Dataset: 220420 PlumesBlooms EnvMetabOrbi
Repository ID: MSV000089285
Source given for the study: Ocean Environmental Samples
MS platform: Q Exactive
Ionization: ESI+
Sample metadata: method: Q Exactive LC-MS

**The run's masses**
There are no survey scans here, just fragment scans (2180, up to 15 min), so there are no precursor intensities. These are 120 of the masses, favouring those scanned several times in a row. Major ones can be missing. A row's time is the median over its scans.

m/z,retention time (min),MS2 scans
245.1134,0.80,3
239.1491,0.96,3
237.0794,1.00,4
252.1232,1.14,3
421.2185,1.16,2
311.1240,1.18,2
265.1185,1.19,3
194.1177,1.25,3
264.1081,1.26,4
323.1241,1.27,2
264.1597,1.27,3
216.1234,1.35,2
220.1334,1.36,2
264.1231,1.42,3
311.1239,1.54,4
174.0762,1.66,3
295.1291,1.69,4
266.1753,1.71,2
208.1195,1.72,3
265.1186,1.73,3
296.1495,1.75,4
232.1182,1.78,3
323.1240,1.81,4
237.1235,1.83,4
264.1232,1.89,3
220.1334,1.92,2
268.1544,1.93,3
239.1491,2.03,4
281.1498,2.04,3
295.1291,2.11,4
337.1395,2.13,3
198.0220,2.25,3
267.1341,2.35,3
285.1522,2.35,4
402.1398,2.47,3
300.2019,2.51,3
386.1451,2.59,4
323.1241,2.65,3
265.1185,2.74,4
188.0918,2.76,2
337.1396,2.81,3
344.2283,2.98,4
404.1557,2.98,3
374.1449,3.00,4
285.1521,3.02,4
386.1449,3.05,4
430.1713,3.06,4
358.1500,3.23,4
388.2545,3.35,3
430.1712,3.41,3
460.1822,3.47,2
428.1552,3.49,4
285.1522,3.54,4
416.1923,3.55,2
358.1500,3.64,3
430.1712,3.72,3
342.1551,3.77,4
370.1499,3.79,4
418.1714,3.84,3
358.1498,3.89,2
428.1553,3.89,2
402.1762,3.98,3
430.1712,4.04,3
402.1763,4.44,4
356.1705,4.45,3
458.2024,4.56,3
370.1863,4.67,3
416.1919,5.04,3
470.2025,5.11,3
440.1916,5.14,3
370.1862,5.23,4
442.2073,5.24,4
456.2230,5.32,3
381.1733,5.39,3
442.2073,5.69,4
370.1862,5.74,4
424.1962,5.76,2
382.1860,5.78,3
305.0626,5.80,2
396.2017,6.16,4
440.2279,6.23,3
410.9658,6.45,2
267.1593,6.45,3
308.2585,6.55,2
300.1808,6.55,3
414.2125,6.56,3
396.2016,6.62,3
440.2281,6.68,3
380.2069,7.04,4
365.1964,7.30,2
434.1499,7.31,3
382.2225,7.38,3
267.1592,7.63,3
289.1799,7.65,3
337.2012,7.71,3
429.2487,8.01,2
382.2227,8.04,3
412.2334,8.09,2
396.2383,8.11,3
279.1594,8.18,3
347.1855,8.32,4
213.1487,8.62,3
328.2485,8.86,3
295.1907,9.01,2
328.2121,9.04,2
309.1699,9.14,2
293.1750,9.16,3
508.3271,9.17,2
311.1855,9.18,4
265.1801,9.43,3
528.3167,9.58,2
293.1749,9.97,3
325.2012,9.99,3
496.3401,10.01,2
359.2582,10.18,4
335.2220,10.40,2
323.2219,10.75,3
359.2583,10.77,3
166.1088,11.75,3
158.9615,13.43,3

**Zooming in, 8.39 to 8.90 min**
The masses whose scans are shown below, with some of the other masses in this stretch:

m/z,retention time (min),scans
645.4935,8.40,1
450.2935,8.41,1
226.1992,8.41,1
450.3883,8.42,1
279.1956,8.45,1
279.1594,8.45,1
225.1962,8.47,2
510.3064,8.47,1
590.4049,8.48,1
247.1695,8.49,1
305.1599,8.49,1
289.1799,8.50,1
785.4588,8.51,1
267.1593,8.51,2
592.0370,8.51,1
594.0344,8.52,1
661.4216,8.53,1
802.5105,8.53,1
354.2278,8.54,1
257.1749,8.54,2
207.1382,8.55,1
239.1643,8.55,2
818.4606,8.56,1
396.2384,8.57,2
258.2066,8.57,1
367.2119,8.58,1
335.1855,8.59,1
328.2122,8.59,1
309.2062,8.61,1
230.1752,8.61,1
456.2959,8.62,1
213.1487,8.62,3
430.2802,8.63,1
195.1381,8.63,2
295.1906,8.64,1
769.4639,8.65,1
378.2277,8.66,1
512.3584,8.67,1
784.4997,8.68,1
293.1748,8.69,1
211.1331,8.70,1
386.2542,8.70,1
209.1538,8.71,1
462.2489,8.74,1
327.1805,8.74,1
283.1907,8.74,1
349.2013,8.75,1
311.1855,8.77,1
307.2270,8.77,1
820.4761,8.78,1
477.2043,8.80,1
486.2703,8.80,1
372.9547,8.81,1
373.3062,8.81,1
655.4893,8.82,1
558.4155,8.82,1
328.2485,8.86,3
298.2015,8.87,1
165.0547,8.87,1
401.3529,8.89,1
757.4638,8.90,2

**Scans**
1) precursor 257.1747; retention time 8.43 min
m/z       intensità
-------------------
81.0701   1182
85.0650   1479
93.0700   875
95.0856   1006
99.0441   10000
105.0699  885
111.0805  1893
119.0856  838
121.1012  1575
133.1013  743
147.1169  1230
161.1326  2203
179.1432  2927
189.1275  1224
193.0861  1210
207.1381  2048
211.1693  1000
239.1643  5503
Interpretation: Composition C14H25O4+; not identified further. Estimated probability 1.00.
Peaks: 239.1643: C14H23O3+; 211.1693: C13H23O2+; 207.1381: C13H19O2+; 189.1275: C13H17O+; 179.1432: C12H19O+; 161.1326: C12H17+; 147.1169: C11H15+; 121.1012: C9H13+; 119.0856: C9H11+; 111.0805: C7H11O+; 105.0699: C8H9+; 99.0441: C5H7O2+; 95.0856: C7H11+; 93.0700: C7H9+; 85.0650: C5H9O+; 81.0701: C6H9+

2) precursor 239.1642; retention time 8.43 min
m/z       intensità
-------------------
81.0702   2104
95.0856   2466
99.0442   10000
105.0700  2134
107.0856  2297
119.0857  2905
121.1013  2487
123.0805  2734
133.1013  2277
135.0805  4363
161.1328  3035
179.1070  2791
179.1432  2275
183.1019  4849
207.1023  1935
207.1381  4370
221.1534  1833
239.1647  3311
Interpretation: Composition C14H23O3+; not identified further. Estimated probability 0.99.
Peaks: 239.1647: precursor; 221.1534: C14H21O2+; 207.1381: C13H19O2+; 183.1019: C10H15O3+; 179.1432: C12H19O+; 179.1070: C11H15O2+; 161.1328: C12H17+; 135.0805: C9H11O+; 123.0805: C8H11O+; 121.1013: C9H13+; 119.0857: C9H11+; 107.0856: C8H11+; 105.0700: C8H9+; 99.0442: C5H7O2+; 95.0856: C7H11+; 81.0702: C6H9+

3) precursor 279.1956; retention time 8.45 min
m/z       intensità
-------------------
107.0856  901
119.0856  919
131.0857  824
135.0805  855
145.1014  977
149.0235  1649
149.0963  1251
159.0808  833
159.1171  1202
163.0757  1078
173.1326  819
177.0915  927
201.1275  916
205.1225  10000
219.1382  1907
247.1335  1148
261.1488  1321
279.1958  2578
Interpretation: Composition C17H27O3+; not identified further. Estimated probability 1.00.
Peaks: 279.1958: precursor; 219.1382: C14H19O2+; 205.1225: C13H17O2+; 201.1275: C14H17O+; 177.0915: C11H13O2+; 173.1326: C13H17+; 163.0757: C10H11O2+; 159.1171: C12H15+; 149.0963: C10H13O+; 135.0805: C9H11O+; 131.0857: C10H11+; 119.0856: C9H11+; 107.0856: C8H11+

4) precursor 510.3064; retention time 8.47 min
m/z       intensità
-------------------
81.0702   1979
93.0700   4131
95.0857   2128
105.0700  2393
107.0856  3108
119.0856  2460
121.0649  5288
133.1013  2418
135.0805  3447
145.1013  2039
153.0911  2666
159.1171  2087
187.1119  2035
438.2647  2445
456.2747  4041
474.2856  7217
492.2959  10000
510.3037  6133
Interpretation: Composition C27H44NO8+; not identified further. Estimated probability 1.00.
Peaks: 510.3037: precursor; 492.2959: C27H42NO7+; 474.2856: C27H40NO6+; 456.2747: C27H38NO5+; 438.2647: C27H36NO4+; 187.1119: C13H15O+; 159.1171: C12H15+; 153.0911: C9H13O2+; 135.0805: C9H11O+; 121.0649: C8H9O+; 119.0856: C9H11+; 107.0856: C8H11+; 105.0700: C8H9+; 95.0857: C7H11+; 93.0700: C7H9+; 81.0702: C6H9+

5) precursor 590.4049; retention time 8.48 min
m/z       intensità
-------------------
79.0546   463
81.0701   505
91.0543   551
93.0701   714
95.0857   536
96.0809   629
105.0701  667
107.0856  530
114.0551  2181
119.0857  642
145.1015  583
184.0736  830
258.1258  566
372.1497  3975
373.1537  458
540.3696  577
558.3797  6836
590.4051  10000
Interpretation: Likely formula C34H55NO7 ([M+H]+, ion C34H56NO7+). Estimated probability 0.83.
Peaks: 590.4051: precursor; 558.3797: C33H52NO6+; 540.3696: C33H50NO5+; 119.0857: C9H11+; 114.0551: C5H8NO2+; 107.0856: C8H11+; 105.0701: C8H9+; 96.0809: C6H10N+; 95.0857: C7H11+; 93.0701: C7H9+; 91.0543: C7H7+; 81.0701: C6H9+; 79.0546: C6H7+

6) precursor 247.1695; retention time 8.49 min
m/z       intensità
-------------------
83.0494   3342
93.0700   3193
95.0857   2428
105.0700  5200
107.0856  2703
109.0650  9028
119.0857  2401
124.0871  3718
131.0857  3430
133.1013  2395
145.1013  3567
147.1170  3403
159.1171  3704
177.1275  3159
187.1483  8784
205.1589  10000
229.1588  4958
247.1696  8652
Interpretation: Composition C16H23O2+; not identified further. Estimated probability 1.00.
Peaks: 247.1696: precursor; 229.1588: C16H21O+; 205.1589: C14H21O+; 187.1483: C14H19+; 177.1275: C12H17O+; 159.1171: C12H15+; 147.1170: C11H15+; 131.0857: C10H11+; 119.0857: C9H11+; 109.0650: C7H9O+; 107.0856: C8H11+; 105.0700: C8H9+; 95.0857: C7H11+; 93.0700: C7H9+; 83.0494: C5H7O+

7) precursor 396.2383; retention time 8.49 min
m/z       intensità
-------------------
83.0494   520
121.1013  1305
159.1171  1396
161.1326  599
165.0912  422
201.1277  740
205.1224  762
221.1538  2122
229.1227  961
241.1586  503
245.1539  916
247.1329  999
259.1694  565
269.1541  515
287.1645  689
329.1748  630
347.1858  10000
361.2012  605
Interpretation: Likely formula C21H30O6 ([M+NH4]+, ion C21H34NO6+). Estimated probability 0.98.
Peaks: 361.2012: C21H29O5+; 347.1858: C20H27O5+; 329.1748: C20H25O4+; 287.1645: C18H23O3+; 269.1541: C18H21O2+; 259.1694: C17H23O2+; 247.1329: C15H19O3+; 245.1539: C16H21O2+; 221.1538: C14H21O2+; 205.1224: C13H17O2+; 201.1277: C14H17O+; 165.0912: C10H13O2+; 161.1326: C12H17+; 159.1171: C12H15+; 121.1013: C9H13+; 83.0494: C5H7O+

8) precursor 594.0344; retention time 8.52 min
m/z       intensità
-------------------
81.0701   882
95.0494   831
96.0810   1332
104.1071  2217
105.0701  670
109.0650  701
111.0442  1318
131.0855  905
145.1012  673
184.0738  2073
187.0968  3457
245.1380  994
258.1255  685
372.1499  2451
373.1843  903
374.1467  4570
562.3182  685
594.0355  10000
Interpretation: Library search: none. Formula: undetermined. Small ions: 131.0855 C10H11+, 111.0442 C6H7O2+, 109.0650 C7H9O+, 105.0701 C8H9+, 104.1071 C5H14NO+, 96.0810 C6H10N+, 95.0494 C6H7O+, 81.0701 C6H9+. Possible markers: 104.1071 (choline).

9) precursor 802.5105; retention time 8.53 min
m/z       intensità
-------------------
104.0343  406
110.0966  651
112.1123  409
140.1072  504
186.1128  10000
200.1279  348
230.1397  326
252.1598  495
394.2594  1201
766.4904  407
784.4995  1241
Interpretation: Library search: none. Formula: undetermined. Neutral losses: H2O to 784.4995. Small ions: 140.1072 C8H14NO+, 110.0966 C7H12N+.

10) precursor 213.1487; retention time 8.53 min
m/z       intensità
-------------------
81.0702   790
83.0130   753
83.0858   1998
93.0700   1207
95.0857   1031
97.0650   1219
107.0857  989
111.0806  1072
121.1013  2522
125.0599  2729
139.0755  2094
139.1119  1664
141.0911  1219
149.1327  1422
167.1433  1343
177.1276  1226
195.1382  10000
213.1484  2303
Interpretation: Composition C12H21O3+; not identified further. Estimated probability 1.00.
Peaks: 213.1484: precursor; 195.1382: C12H19O2+; 177.1276: C12H17O+; 167.1433: C11H19O+; 149.1327: C11H17+; 141.0911: C8H13O2+; 139.1119: C9H15O+; 139.0755: C8H11O2+; 125.0599: C7H9O2+; 121.1013: C9H13+; 111.0806: C7H11O+; 107.0857: C8H11+; 97.0650: C6H9O+; 95.0857: C7H11+; 93.0700: C7H9+; 83.0858: C6H11+; 83.0130: C4H3O2+; 81.0702: C6H9+

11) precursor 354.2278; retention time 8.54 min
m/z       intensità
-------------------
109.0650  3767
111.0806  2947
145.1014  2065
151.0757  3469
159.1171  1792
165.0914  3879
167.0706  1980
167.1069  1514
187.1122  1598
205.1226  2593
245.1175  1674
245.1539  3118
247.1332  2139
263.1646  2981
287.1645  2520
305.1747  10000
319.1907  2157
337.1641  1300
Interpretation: Likely formula C19H28O5 ([M+NH4]+, ion C19H32NO5+). Estimated probability 0.99.
Peaks: 319.1907: C19H27O4+; 305.1747: C18H25O4+; 287.1645: C18H23O3+; 263.1646: C16H23O3+; 245.1539: C16H21O2+; 205.1226: C13H17O2+; 187.1122: C13H15O+; 167.1069: C10H15O2+; 167.0706: C9H11O3+; 165.0914: C10H13O2+; 159.1171: C12H15+; 151.0757: C9H11O2+; 111.0806: C7H11O+; 109.0650: C7H9O+

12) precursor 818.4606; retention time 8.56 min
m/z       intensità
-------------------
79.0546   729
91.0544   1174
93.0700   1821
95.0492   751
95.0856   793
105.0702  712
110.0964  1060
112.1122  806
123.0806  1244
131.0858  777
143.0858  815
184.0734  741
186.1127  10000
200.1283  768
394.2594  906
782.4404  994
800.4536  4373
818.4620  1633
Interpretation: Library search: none. Formula: undetermined. Small ions: 143.0858 C11H11+, 131.0858 C10H11+, 123.0806 C8H11O+, 112.1122 C7H14N+, 110.0964 C7H12N+, 105.0702 C8H9+, 95.0856 C7H11+, 95.0492 C6H7O+, 93.0700 C7H9+, 91.0544 C7H7+, 79.0546 C6H7+.

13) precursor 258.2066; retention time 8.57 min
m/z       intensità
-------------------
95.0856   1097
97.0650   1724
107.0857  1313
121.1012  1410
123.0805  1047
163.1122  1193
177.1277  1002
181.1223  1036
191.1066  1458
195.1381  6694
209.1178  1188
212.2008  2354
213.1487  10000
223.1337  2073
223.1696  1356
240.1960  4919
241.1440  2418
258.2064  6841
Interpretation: Composition C14H28NO3+; not identified further. Estimated probability 1.00.
Peaks: 258.2064: precursor; 240.1960: C14H26NO2+; 223.1696: C14H23O2+; 213.1487: C12H21O3+; 212.2008: C13H26NO+; 195.1381: C12H19O2+; 181.1223: C11H17O2+; 177.1277: C12H17O+; 163.1122: C11H15O+; 123.0805: C8H11O+; 121.1012: C9H13+; 107.0857: C8H11+; 97.0650: C6H9O+; 95.0856: C7H11+

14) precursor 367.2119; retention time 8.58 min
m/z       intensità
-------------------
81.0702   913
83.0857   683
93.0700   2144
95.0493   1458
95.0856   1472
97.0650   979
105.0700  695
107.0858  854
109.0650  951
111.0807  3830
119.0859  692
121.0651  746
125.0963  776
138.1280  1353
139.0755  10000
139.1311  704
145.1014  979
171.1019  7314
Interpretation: Composition C20H31O6+; not identified further. Estimated probability 1.00.
Peaks: 171.1019: C9H15O3+; 139.0755: C8H11O2+; 125.0963: C8H13O+; 121.0651: C8H9O+; 119.0859: C9H11+; 111.0807: C7H11O+; 109.0650: C7H9O+; 107.0858: C8H11+; 105.0700: C8H9+; 97.0650: C6H9O+; 95.0856: C7H11+; 95.0493: C6H7O+; 93.0700: C7H9+; 83.0857: C6H11+; 81.0702: C6H9+

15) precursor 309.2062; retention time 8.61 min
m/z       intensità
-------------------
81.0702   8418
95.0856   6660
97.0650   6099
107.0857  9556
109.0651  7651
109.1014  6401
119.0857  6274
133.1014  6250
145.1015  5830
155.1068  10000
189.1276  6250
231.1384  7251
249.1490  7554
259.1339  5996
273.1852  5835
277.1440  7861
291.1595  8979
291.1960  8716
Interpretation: Tentative composition C18H29O4+. Estimated probability 0.85.
Peaks: 291.1960: C18H27O3+; 273.1852: C18H25O2+; 249.1490: C15H21O3+; 231.1384: C15H19O2+; 189.1276: C13H17O+; 155.1068: C9H15O2+; 119.0857: C9H11+; 109.1014: C8H13+; 109.0651: C7H9O+; 107.0857: C8H11+; 97.0650: C6H9O+; 95.0856: C7H11+; 81.0702: C6H9+

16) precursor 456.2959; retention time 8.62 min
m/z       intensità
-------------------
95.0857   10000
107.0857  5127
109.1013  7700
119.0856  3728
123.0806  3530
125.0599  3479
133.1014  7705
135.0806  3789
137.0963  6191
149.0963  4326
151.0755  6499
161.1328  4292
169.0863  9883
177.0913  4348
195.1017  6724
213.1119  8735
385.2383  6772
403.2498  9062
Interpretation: Likely formula C24H38O7 ([M+NH4]+, ion C24H42NO7+). Estimated probability 0.98.
Peaks: 385.2383: C24H33O4+; 213.1119: C11H17O4+; 195.1017: C11H15O3+; 177.0913: C11H13O2+; 169.0863: C9H13O3+; 161.1328: C12H17+; 151.0755: C9H11O2+; 149.0963: C10H13O+; 137.0963: C9H13O+; 135.0806: C9H11O+; 125.0599: C7H9O2+; 123.0806: C8H11O+; 119.0856: C9H11+; 109.1013: C8H13+; 107.0857: C8H11+; 95.0857: C7H11+

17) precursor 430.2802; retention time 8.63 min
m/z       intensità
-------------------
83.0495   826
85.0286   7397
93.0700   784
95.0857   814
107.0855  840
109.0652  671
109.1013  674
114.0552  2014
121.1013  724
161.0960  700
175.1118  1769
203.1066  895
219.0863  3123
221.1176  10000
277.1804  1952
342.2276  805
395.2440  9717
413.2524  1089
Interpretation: Composition C22H40NO7+; not identified further. Estimated probability 0.91.
Peaks: 395.2440: C22H35O6+; 342.2276: C18H32NO5+; 221.1176: C13H17O3+; 219.0863: C9H15O6+; 203.1066: C13H15O2+; 175.1118: C12H15O+; 161.0960: C11H13O+; 121.1013: C9H13+; 109.1013: C8H13+; 109.0652: C7H9O+; 107.0855: C8H11+; 95.0857: C7H11+; 93.0700: C7H9+; 85.0286: C4H5O2+; 83.0495: C5H7O+

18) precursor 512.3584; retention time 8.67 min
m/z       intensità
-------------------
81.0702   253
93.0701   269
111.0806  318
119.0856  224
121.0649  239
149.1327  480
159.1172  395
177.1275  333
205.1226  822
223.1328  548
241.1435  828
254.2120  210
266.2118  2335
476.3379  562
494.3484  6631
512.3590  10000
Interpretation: Likely formula C28H49NO7 ([M+H]+, ion C28H50NO7+). Estimated probability 0.86.
Peaks: 512.3590: precursor; 494.3484: C28H48NO6+; 476.3379: C28H46NO5+; 266.2118: C16H28NO2+; 241.1435: C13H21O4+; 223.1328: C13H19O3+; 205.1226: C13H17O2+; 177.1275: C12H17O+; 159.1172: C12H15+; 149.1327: C11H17+; 111.0806: C7H11O+; 93.0701: C7H9+

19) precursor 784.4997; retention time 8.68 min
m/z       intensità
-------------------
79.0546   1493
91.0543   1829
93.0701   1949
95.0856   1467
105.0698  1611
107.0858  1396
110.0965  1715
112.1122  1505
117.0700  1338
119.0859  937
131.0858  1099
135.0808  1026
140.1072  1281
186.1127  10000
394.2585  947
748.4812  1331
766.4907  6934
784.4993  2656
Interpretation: Tentative composition C45H70NO10+. Estimated probability 0.65.
Peaks: 784.4993: precursor; 766.4907: C45H68NO9+; 748.4812: C45H66NO8+; 394.2585: C22H36NO5+; 186.1127: C9H16NO3+; 140.1072: C8H14NO+; 135.0808: C9H11O+; 131.0858: C10H11+; 119.0859: C9H11+; 117.0700: C9H9+; 112.1122: C7H14N+; 110.0965: C7H12N+; 107.0858: C8H11+; 105.0698: C8H9+; 95.0856: C7H11+; 93.0701: C7H9+; 91.0543: C7H7+; 79.0546: C6H7+

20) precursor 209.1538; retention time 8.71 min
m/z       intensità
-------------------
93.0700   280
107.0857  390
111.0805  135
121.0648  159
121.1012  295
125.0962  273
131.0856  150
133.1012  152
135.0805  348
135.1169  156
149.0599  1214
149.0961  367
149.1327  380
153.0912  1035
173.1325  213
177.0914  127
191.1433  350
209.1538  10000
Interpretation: Composition C13H21O2+; not identified further. Possibly formed in the source. Estimated probability 1.00.
Peaks: 209.1538: precursor; 191.1433: C13H19O+; 173.1325: C13H17+; 153.0912: C9H13O2+; 149.1327: C11H17+; 149.0961: C10H13O+; 135.1169: C10H15+; 135.0805: C9H11O+; 131.0856: C10H11+; 125.0962: C8H13O+; 121.1012: C9H13+; 121.0648: C8H9O+; 111.0805: C7H11O+; 107.0857: C8H11+; 93.0700: C7H9+

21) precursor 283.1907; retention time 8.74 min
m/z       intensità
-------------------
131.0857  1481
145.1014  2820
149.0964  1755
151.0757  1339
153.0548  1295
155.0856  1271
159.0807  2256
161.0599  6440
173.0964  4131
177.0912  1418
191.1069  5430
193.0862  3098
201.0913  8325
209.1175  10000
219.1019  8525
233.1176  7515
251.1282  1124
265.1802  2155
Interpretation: Tentative composition C16H27O4+. Some main peaks are unassigned, so the spectrum may be mixed.

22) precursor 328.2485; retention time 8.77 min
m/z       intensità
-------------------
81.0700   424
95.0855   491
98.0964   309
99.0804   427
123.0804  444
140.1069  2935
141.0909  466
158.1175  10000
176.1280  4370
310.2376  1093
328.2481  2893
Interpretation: [M+H]+ of C18H33NO4; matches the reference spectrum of CC(C)CC1NC(=O)CCCCCCCC(C)OC(=O)CC1O. Regioisomers cannot be ruled out by MS2.
Peaks: 328.2481: precursor; 310.2376: C18H32NO3+; 176.1280: C8H18NO3+; 158.1175: C8H16NO2+; 140.1069: C8H14NO+; 123.0804: C8H11O+

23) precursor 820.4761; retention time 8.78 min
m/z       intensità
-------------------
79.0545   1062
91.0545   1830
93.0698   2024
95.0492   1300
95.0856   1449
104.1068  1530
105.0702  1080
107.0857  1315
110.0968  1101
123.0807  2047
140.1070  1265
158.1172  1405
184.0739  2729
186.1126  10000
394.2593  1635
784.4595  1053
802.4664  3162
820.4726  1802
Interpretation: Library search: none. Formula: undetermined. Neutral losses: H2O to 802.4664. Small ions: 158.1172 C8H16NO2+, 140.1070 C8H14NO+, 123.0807 C8H11O+, 110.0968 C7H12N+, 107.0857 C8H11+, 105.0702 C8H9+, 104.1068 C5H14NO+, 95.0856 C7H11+, 95.0492 C6H7O+, 93.0698 C7H9+, 91.0545 C7H7+, 79.0545 C6H7+. Possible markers: 104.1068 (choline), 91.0545 (benzyl or tropylium).

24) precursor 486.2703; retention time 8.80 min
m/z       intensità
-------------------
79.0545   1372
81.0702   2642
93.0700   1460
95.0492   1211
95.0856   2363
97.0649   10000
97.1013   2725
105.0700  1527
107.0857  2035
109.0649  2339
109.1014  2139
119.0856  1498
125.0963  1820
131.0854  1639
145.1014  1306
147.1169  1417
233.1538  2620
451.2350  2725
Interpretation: Likely formula C24H36O9 ([M+NH4]+, ion C24H40NO9+). Estimated probability 0.94.
Peaks: 233.1538: C15H21O2+; 147.1169: C11H15+; 131.0854: C10H11+; 125.0963: C8H13O+; 119.0856: C9H11+; 109.1014: C8H13+; 109.0649: C7H9O+; 107.0857: C8H11+; 105.0700: C8H9+; 97.1013: C7H13+; 97.0649: C6H9O+; 95.0856: C7H11+; 95.0492: C6H7O+; 93.0700: C7H9+; 81.0702: C6H9+; 79.0545: C6H7+

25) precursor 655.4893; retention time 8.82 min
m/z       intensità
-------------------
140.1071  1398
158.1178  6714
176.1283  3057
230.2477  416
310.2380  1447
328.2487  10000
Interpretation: Appears at about the same time as scan 22, and together they fit one molecule, C18H33NO4, as [M+H]+ there and [2M+H]+ here. So this ion is probably C36H67N2O8+.
Peaks: 328.2487: C18H34NO4+; 310.2380: C18H32NO3+; 230.2477: C14H32NO+; 176.1283: C8H18NO3+; 158.1178: C8H16NO2+; 140.1071: C8H14NO+

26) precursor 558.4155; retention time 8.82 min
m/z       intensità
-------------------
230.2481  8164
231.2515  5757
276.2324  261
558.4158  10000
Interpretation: Composition C34H56NO5+; not identified further. Estimated probability 0.91.
Peaks: 558.4158: precursor; 230.2481: C14H32NO+

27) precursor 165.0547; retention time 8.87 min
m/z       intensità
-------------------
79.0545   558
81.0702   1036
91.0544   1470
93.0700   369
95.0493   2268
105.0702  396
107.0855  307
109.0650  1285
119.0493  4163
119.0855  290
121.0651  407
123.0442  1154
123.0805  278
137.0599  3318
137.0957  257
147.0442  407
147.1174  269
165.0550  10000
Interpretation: Composition C9H9O3+; not identified further. Estimated probability 1.00.
Peaks: 165.0550: precursor; 147.0442: C9H7O2+; 137.0599: C8H9O2+; 123.0442: C7H7O2+; 121.0651: C8H9O+; 119.0493: C8H7O+; 109.0650: C7H9O+; 95.0493: C6H7O+; 93.0700: C7H9+; 91.0544: C7H7+; 81.0702: C6H9+; 79.0545: C6H7+

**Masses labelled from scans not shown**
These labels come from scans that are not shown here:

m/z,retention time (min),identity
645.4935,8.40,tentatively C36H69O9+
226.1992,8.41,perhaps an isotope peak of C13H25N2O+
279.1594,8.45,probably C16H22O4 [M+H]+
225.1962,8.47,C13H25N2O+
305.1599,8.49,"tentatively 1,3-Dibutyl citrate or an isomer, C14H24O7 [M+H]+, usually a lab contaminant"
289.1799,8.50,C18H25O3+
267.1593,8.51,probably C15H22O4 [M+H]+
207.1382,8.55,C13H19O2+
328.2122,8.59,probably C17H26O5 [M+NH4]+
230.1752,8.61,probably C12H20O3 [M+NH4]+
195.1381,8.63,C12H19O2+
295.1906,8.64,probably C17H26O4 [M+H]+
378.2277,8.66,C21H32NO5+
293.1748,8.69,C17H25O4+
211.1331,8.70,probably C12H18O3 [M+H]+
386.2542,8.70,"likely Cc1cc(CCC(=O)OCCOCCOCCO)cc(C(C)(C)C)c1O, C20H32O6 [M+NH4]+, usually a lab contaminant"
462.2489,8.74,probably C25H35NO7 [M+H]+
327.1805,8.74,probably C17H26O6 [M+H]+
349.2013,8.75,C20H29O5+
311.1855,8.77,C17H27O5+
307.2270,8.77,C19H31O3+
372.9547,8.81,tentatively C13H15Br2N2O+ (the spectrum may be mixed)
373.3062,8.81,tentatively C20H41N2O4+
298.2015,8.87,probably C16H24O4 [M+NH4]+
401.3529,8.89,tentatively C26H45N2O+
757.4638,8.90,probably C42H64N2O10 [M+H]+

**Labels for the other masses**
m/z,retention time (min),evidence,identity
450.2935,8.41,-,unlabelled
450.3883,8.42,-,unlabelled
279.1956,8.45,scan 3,C17H27O3+
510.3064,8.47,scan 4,C27H44NO8+
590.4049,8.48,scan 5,probably C34H55NO7 [M+H]+
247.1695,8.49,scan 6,C16H23O2+
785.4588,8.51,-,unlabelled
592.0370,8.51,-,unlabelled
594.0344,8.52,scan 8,unlabelled
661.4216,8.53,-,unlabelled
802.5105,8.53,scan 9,unlabelled
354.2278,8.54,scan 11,probably C19H28O5 [M+NH4]+
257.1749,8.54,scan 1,C14H25O4+
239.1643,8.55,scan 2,C14H23O3+
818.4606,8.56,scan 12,unlabelled
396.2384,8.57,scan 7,probably C21H30O6 [M+NH4]+
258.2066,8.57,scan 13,C14H28NO3+
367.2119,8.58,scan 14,C20H31O6+
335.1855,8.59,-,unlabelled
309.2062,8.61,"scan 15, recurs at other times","tentatively C18H29O4+ (perhaps background, or a peak's tail)"
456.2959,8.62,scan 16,probably C24H38O7 [M+NH4]+
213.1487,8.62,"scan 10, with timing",probably [M+H]+ of the molecule that gives 230.1752 (C12H20O3)
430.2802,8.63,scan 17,C22H40NO7+
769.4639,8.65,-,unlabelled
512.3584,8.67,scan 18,probably C28H49NO7 [M+H]+
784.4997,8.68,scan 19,tentatively C45H70NO10+
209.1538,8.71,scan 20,C13H21O2+
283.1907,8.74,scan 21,tentatively C16H27O4+ (the spectrum may be mixed)
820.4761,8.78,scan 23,unlabelled
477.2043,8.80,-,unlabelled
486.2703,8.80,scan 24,probably C24H36O9 [M+NH4]+
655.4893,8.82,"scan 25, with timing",probably [2M+H]+ of the molecule that gives 328.2485 (putatively CC(C)CC1NC(=O)CCCCCCCC(C)OC(=O)CC1O)
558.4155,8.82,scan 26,C34H56NO5+
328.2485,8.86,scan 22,"putatively CC(C)CC1NC(=O)CCCCCCCC(C)OC(=O)CC1O, C18H33NO4 [M+H]+"
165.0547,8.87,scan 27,C9H9O3+

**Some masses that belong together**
- At 8.61 min, 2 masses probably come from one molecule, C12H20O3: 230.1752 [M+NH4]+ and 213.1487 [M+H]+.
- At 8.86 min, 2 masses probably come from one molecule, putatively CC(C)CC1NC(=O)CCCCCCCC(C)OC(=O)CC1O (C18H33NO4): 328.2485 [M+H]+ and 655.4893 [2M+H]+.